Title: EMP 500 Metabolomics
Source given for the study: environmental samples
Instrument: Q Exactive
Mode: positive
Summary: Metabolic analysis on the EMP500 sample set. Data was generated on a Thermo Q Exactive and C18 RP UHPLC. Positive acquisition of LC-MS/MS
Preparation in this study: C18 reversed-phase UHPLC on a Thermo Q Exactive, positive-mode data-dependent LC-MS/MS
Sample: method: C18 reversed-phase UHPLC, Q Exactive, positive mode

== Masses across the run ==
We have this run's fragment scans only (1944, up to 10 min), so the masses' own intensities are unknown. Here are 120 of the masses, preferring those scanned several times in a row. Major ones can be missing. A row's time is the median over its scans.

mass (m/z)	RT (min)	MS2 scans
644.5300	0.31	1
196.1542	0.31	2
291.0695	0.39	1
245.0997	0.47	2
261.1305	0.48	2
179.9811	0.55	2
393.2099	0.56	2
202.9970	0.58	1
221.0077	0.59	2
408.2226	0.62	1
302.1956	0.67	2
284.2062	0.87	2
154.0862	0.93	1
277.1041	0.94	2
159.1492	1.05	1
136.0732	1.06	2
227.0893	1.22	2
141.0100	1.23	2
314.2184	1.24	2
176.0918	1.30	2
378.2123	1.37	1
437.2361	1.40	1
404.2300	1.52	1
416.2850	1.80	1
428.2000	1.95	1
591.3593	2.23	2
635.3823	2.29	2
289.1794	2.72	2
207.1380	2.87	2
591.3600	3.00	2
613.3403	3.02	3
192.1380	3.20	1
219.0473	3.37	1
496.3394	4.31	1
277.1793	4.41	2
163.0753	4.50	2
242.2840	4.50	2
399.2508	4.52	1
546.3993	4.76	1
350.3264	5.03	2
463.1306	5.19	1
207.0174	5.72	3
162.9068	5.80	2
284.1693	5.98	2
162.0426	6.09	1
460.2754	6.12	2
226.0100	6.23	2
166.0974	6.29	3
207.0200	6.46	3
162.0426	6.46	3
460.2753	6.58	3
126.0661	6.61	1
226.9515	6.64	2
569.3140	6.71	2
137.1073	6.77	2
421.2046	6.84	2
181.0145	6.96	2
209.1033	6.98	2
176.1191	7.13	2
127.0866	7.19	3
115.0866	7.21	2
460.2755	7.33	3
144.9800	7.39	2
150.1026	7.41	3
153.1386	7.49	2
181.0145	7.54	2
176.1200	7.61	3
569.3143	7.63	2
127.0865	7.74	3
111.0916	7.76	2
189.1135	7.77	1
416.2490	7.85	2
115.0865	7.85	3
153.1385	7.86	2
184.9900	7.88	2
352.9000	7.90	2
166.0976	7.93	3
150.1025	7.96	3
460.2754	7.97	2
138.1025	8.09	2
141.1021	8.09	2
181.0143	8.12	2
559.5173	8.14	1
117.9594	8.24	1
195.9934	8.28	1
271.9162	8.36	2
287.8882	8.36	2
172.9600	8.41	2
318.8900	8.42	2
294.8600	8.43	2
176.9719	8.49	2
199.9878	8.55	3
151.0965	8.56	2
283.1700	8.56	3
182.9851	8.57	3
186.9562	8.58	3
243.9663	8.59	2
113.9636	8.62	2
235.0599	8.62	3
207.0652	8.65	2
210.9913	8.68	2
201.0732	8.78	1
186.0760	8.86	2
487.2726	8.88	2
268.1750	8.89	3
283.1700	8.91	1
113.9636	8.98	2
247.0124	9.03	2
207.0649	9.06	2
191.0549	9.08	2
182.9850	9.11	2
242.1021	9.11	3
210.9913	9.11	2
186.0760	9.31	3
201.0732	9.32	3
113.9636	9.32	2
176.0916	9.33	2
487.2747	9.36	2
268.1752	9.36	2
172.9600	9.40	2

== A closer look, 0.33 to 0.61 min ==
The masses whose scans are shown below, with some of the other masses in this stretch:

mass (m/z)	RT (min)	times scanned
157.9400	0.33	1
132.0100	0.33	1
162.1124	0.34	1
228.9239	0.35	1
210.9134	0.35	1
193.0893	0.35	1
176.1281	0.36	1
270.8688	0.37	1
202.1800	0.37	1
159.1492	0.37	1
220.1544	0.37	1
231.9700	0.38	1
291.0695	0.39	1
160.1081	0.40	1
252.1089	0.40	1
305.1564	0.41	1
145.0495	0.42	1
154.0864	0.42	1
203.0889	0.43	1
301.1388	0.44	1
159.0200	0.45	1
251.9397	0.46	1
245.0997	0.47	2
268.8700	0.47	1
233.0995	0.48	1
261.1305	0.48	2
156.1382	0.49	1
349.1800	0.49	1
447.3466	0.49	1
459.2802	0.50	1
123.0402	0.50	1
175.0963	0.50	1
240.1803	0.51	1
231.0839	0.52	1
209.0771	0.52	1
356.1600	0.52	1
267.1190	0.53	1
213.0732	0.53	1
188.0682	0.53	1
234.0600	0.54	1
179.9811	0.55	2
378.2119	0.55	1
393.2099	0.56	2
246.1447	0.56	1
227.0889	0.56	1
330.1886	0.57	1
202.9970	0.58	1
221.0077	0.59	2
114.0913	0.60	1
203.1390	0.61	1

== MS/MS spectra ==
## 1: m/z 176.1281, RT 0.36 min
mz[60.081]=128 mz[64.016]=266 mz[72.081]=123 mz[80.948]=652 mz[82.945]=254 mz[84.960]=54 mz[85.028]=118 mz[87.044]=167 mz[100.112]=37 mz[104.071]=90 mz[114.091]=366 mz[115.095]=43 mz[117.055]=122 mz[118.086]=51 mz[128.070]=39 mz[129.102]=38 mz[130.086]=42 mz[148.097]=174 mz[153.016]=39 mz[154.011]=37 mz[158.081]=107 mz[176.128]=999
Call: Mass differences fit C2H4 to 148.097, C3H9N to 117.055. The ion is C8H18NO3+. Confidence 0.96.

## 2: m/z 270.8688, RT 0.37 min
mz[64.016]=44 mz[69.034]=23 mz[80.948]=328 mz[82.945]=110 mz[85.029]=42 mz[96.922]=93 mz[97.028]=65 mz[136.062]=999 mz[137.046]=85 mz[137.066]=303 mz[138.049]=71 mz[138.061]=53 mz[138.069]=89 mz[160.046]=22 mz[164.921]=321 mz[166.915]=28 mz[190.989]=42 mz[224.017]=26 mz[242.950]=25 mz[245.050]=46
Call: No confident match or formula.

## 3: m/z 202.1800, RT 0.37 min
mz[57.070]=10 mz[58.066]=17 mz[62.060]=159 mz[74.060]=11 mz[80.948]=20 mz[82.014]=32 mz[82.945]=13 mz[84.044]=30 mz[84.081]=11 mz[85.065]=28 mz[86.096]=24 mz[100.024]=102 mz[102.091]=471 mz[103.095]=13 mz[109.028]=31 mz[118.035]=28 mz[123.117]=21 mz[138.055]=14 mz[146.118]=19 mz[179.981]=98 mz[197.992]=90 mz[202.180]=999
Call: C11H23NO2, [M+H]+: 4-Hydroxy-1-(2-hydroxyethyl)-2,2,6,6-tetramethylpiperidine or an isomer (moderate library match). C1(C)(C)CC(O)CC(C)(C)N1CCO

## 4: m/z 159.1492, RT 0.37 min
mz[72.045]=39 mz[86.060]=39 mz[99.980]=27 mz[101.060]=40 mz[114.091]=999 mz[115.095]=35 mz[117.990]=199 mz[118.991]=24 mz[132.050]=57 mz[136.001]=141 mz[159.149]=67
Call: Mass differences fit C2H7N to 114.091. C8H19N2O+; most likely C8H18N2O as [M+H]+. No structure assigned. Confidence 0.89.

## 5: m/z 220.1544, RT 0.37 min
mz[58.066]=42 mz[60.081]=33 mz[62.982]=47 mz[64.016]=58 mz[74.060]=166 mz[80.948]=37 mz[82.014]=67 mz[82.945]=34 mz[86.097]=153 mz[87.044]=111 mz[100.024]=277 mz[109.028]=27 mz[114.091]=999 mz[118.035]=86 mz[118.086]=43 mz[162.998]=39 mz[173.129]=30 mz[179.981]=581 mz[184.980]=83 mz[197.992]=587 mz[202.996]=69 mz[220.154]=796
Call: Ion formula probably C10H22NO4+. This scan alone may not settle the call.

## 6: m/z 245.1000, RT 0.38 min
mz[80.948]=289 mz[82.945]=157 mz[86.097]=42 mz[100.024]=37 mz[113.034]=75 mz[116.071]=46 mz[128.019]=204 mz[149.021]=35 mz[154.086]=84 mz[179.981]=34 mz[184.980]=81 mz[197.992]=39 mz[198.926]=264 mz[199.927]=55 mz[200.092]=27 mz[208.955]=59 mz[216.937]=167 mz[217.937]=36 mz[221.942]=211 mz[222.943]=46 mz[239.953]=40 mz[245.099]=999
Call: Low-mass fragments fit 154.086 C8H12NO2+, 116.071 C5H10NO2+, 113.034 C4H5N2O2+, 86.097 C5H12N+.

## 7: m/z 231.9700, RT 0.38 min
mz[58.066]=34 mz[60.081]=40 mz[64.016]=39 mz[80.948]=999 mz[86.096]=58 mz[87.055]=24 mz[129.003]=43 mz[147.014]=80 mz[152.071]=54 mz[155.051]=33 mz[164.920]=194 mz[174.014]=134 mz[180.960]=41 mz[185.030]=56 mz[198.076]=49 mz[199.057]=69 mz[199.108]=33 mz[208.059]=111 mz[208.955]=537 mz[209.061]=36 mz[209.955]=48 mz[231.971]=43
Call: Reads as inorganic or metal-containing ion. Confidence 0.80.

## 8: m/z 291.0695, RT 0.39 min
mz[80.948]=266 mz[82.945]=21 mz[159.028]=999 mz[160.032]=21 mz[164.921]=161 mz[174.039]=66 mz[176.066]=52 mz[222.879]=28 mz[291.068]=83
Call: Mass differences fit C5H8O4 to 159.028. [M+Na]+ of C10H12N4O5; best candidate, uncertain: Inosine, O=c1nc[nH]c2c1ncn2C1OC(CO)C(O)C1O. Confidence 0.68. Likely class: Purine nucleosides.
Structure candidates for C10H12N4O5 [M+Na]+, most likely first: Inosine, O=c1nc[nH]c2c1ncn2C1OC(CO)C(O)C1O 0.68; Allopurinol riboside, OCC1OC(n2ncc3c(O)ncnc32)C(O)C1O 0.06; none of these 0.26

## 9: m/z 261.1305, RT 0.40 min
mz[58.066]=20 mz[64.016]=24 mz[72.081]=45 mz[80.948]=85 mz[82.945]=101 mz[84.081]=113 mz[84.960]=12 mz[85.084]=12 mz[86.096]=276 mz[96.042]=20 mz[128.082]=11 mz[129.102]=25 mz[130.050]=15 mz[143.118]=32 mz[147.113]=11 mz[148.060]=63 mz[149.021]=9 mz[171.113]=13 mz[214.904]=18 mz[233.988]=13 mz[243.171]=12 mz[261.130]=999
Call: Low-mass fragments fit 143.118 C7H15N2O+, 129.102 C6H13N2O+, 86.096 C5H12N+, 84.081 C5H10N+, 58.066 C3H8N+.

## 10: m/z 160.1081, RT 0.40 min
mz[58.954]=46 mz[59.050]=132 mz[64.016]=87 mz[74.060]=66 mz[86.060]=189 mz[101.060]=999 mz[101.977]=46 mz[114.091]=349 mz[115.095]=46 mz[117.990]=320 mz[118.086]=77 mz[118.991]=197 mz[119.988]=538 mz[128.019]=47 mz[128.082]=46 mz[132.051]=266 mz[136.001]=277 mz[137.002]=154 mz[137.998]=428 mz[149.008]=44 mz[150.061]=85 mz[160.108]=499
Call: Tentatively Guanidinobutyric acid methyl ester, COC(=O)CCCNC(=N)N or a related isomer (C6H13N3O2, [M+H]+).

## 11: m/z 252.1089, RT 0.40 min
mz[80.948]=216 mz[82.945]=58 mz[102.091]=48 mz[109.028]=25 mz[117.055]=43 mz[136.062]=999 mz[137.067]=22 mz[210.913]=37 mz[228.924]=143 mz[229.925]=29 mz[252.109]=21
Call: Tentatively Deoxyadenosine, Nc1ncnc2c1ncn2C1CC(O)C(CO)O1 or a related isomer (C10H13N5O3, [M+H]+). Confidence 0.53.
Structure candidates for C10H13N5O3 [M+H]+, most likely first: Deoxyadenosine, Nc1ncnc2c1ncn2C1CC(O)C(CO)O1 0.20; none of these 0.80

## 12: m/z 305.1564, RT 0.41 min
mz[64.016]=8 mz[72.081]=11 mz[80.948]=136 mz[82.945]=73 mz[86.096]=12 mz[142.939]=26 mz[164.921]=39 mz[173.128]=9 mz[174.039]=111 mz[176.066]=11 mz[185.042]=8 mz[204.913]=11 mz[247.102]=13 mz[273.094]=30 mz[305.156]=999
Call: Ion formula probably C12H26NaO7+. This ion alone may not settle the call.

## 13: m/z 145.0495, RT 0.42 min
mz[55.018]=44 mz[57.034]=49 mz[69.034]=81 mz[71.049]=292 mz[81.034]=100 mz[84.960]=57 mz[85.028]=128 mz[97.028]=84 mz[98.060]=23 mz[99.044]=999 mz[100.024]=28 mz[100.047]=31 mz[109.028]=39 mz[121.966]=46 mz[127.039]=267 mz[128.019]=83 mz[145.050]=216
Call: Level 3: related to the [M+H-H2O]+ ion of Monomethyl glutaric acid, COC(=O)CCCC(=O)O, with +O (+15.9949 Da). 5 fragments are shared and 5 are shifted. Ion formula C6H9O4+. Probably an extra oxygen (hydroxylated or oxidized form); the site is not known. The link is tentative.

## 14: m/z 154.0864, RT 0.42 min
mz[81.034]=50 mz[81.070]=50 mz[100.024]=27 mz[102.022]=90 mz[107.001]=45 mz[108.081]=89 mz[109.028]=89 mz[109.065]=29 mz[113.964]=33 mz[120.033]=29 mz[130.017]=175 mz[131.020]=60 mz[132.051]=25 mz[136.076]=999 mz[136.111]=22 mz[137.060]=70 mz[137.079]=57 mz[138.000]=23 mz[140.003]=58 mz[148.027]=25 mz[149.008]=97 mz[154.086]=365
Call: Mass differences fit H2O to 136.076. Ion formula probably C8H12NO2+. Confidence 0.86.

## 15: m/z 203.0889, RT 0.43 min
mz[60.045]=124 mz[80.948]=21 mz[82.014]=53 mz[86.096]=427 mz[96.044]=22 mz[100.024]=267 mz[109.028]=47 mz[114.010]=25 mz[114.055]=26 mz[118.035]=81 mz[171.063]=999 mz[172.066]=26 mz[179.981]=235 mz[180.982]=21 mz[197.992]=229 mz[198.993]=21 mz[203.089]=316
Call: Mass differences fit CH4O to 171.063. Low-mass fragments fit 60.045 C2H6NO+.

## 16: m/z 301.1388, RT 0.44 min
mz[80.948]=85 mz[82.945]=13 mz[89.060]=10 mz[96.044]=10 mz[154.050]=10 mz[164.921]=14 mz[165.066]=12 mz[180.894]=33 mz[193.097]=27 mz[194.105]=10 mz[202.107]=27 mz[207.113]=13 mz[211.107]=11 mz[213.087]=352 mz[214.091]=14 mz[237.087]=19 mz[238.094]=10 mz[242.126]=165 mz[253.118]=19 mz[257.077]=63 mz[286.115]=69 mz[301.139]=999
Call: C13H21N2O6+; most likely C13H20N2O6 as [M+H]+. No structure assigned. Confidence 0.95. Likely class: Carboxylic acids and derivatives.
Structure candidates for C13H20N2O6 [M+H]+, most likely first: COC1=C(NC=CCO)CC(O)(CO)CC1=NCC(=O)O (in silico) 0.08; CC=CNC1=C(OC)C(=NCC(=O)O)C(O)C(O)(CO)C1 (in silico) 0.03; none of these 0.89

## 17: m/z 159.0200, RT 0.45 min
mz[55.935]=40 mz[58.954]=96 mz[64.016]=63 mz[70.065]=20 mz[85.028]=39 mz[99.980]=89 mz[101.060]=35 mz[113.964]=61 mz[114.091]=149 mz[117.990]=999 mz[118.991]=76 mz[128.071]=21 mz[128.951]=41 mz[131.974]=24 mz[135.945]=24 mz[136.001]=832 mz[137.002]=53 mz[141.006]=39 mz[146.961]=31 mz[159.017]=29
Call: Reads as inorganic or metal-containing ion. This scan alone may not settle the call. Confidence 0.78.

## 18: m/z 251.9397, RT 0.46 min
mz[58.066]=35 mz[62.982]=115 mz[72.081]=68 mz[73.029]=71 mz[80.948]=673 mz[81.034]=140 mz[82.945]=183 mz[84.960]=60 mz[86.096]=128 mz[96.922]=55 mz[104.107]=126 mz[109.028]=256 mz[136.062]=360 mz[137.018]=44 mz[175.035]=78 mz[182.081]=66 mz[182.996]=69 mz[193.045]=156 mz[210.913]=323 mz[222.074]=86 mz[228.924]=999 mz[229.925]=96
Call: Reads as inorganic or metal-containing ion. This scan alone may not settle the call. Confidence 0.78.

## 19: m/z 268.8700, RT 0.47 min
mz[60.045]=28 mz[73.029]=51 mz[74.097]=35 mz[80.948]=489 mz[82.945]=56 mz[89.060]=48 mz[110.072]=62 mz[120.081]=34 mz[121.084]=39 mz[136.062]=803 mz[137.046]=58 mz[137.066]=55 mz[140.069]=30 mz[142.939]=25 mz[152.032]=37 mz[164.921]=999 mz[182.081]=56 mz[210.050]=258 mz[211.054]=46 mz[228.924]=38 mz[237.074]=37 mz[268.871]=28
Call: Reads as inorganic or metal-containing ion. This scan alone may not settle the call. Confidence 0.78.

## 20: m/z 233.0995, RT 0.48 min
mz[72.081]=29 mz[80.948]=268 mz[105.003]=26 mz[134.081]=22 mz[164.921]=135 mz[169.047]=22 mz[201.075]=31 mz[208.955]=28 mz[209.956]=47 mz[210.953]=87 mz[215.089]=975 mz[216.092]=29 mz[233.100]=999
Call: Mass differences fit H2O to 215.089. Ion formula probably C8H18NaO6+. Confidence 0.61.

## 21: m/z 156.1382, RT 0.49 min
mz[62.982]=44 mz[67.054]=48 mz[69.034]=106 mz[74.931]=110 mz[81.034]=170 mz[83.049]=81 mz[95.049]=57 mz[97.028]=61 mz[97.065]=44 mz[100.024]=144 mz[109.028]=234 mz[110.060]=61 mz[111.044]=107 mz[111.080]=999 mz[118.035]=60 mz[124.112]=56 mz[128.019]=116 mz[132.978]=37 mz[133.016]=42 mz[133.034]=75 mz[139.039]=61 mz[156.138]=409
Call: The ion is C9H18NO+. Confidence 1.00.

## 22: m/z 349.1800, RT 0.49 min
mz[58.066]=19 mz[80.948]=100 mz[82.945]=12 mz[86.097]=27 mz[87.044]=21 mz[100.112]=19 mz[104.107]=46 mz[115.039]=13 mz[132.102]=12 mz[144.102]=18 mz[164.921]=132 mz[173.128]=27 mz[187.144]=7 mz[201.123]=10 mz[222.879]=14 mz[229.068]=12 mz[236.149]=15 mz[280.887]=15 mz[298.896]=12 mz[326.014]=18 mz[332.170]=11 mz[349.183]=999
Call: Low-mass fragments fit 173.128 C8H17N2O2+, 104.107 C5H14NO+, 100.112 C6H14N+, 87.044 C4H7O2+, 86.097 C5H12N+.

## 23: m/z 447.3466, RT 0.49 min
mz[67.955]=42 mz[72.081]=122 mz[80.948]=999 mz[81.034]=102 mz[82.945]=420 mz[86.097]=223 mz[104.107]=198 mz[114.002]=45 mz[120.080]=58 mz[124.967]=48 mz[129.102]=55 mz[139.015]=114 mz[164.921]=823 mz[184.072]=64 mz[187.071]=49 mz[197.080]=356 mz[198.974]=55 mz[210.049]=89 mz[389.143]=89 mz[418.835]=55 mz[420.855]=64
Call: Low-mass fragments fit 120.080 C8H10N+, 104.107 C5H14NO+, 86.097 C5H12N+, 81.034 C5H5O+, 72.081 C4H10N+.

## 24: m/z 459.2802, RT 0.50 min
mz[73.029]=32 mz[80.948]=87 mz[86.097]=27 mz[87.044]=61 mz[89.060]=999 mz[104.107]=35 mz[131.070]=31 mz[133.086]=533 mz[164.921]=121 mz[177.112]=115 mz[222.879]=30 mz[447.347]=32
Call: [M+H]+ of C20H42O11; best candidate, uncertain: decaethylene glycol, OCCOCCOCCOCCOCCOCCOCCOCCOCCOCCO. Confidence 0.66. Likely class: Organooxygen compounds.
Structure candidates for C20H42O11 [M+H]+, most likely first: decaethylene glycol, OCCOCCOCCOCCOCCOCCOCCOCCOCCOCCO 0.66; none of these 0.34

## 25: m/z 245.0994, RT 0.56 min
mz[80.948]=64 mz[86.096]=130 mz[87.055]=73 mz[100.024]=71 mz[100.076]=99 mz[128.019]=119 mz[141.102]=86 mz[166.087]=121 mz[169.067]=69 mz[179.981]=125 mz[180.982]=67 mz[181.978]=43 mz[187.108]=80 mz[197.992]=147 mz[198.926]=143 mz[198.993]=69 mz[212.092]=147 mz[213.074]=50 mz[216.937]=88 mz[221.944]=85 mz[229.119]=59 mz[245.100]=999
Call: Mass differences fit CH4O to 213.074. Low-mass fragments fit 166.087 C9H12NO2+, 141.102 C7H13N2O+, 100.076 C5H10NO+, 87.055 C3H7N2O+, 86.096 C5H12N+.

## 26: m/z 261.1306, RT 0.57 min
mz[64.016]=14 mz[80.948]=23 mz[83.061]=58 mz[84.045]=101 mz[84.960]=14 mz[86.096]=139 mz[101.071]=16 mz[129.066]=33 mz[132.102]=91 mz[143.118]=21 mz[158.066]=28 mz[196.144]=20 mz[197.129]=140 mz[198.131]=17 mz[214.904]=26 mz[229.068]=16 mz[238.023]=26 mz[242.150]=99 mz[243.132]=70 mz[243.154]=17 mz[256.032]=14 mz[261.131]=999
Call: Low-mass fragments fit 132.102 C6H14NO2+, 129.066 C5H9N2O2+, 86.096 C5H12N+, 84.045 C4H6NO+, 83.061 C4H7N2+.

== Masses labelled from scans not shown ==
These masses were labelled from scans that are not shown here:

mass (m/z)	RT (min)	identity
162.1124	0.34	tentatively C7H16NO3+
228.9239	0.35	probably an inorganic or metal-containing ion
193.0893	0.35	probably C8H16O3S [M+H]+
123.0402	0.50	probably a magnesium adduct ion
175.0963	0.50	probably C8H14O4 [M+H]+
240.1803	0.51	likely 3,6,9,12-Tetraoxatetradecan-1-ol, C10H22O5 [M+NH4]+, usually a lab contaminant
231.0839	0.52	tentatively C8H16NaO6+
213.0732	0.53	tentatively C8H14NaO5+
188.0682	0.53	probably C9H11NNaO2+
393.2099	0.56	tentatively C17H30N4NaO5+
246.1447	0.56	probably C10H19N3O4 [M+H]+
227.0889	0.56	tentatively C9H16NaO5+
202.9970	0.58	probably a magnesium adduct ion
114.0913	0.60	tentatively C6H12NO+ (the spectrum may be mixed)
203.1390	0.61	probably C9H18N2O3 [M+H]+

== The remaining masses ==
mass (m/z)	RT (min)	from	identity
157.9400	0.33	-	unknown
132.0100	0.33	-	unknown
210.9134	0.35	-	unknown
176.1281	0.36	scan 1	C8H18NO3+
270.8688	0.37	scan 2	unknown
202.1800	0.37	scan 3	tentatively 4-Hydroxy-1-(2-hydroxyethyl)-2,2,6,6-tetramethylpiperidine or an isomer, C11H23NO2 [M+H]+, usually a lab contaminant
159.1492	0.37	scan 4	probably C8H18N2O [M+H]+
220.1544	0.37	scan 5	tentatively C10H22NO4+
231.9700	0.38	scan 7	probably an inorganic or metal-containing ion
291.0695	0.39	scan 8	tentatively Inosine, C10H12N4O5 [M+Na]+
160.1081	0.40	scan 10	tentatively Guanidinobutyric acid methyl ester or an isomer, C6H13N3O2 [M+H]+
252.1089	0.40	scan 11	tentatively Deoxyadenosine or an isomer, C10H13N5O3 [M+H]+
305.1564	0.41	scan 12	tentatively C12H26NaO7+
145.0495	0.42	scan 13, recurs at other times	C6H9O4+ (perhaps background, or a peak's tail)
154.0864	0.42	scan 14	tentatively C8H12NO2+
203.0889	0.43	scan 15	unknown
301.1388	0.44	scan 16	probably C13H20N2O6 [M+H]+
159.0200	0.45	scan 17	probably an inorganic or metal-containing ion
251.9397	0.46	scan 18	probably an inorganic or metal-containing ion
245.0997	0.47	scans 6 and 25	unknown
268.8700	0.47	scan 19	probably an inorganic or metal-containing ion
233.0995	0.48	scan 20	tentatively C8H18NaO6+
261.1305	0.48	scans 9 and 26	unknown
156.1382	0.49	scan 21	C9H18NO+
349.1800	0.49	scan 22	unknown
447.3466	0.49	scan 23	unknown
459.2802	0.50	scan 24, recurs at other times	tentatively decaethylene glycol, C20H42O11 [M+H]+, usually a lab contaminant (perhaps background, or a peak's tail)
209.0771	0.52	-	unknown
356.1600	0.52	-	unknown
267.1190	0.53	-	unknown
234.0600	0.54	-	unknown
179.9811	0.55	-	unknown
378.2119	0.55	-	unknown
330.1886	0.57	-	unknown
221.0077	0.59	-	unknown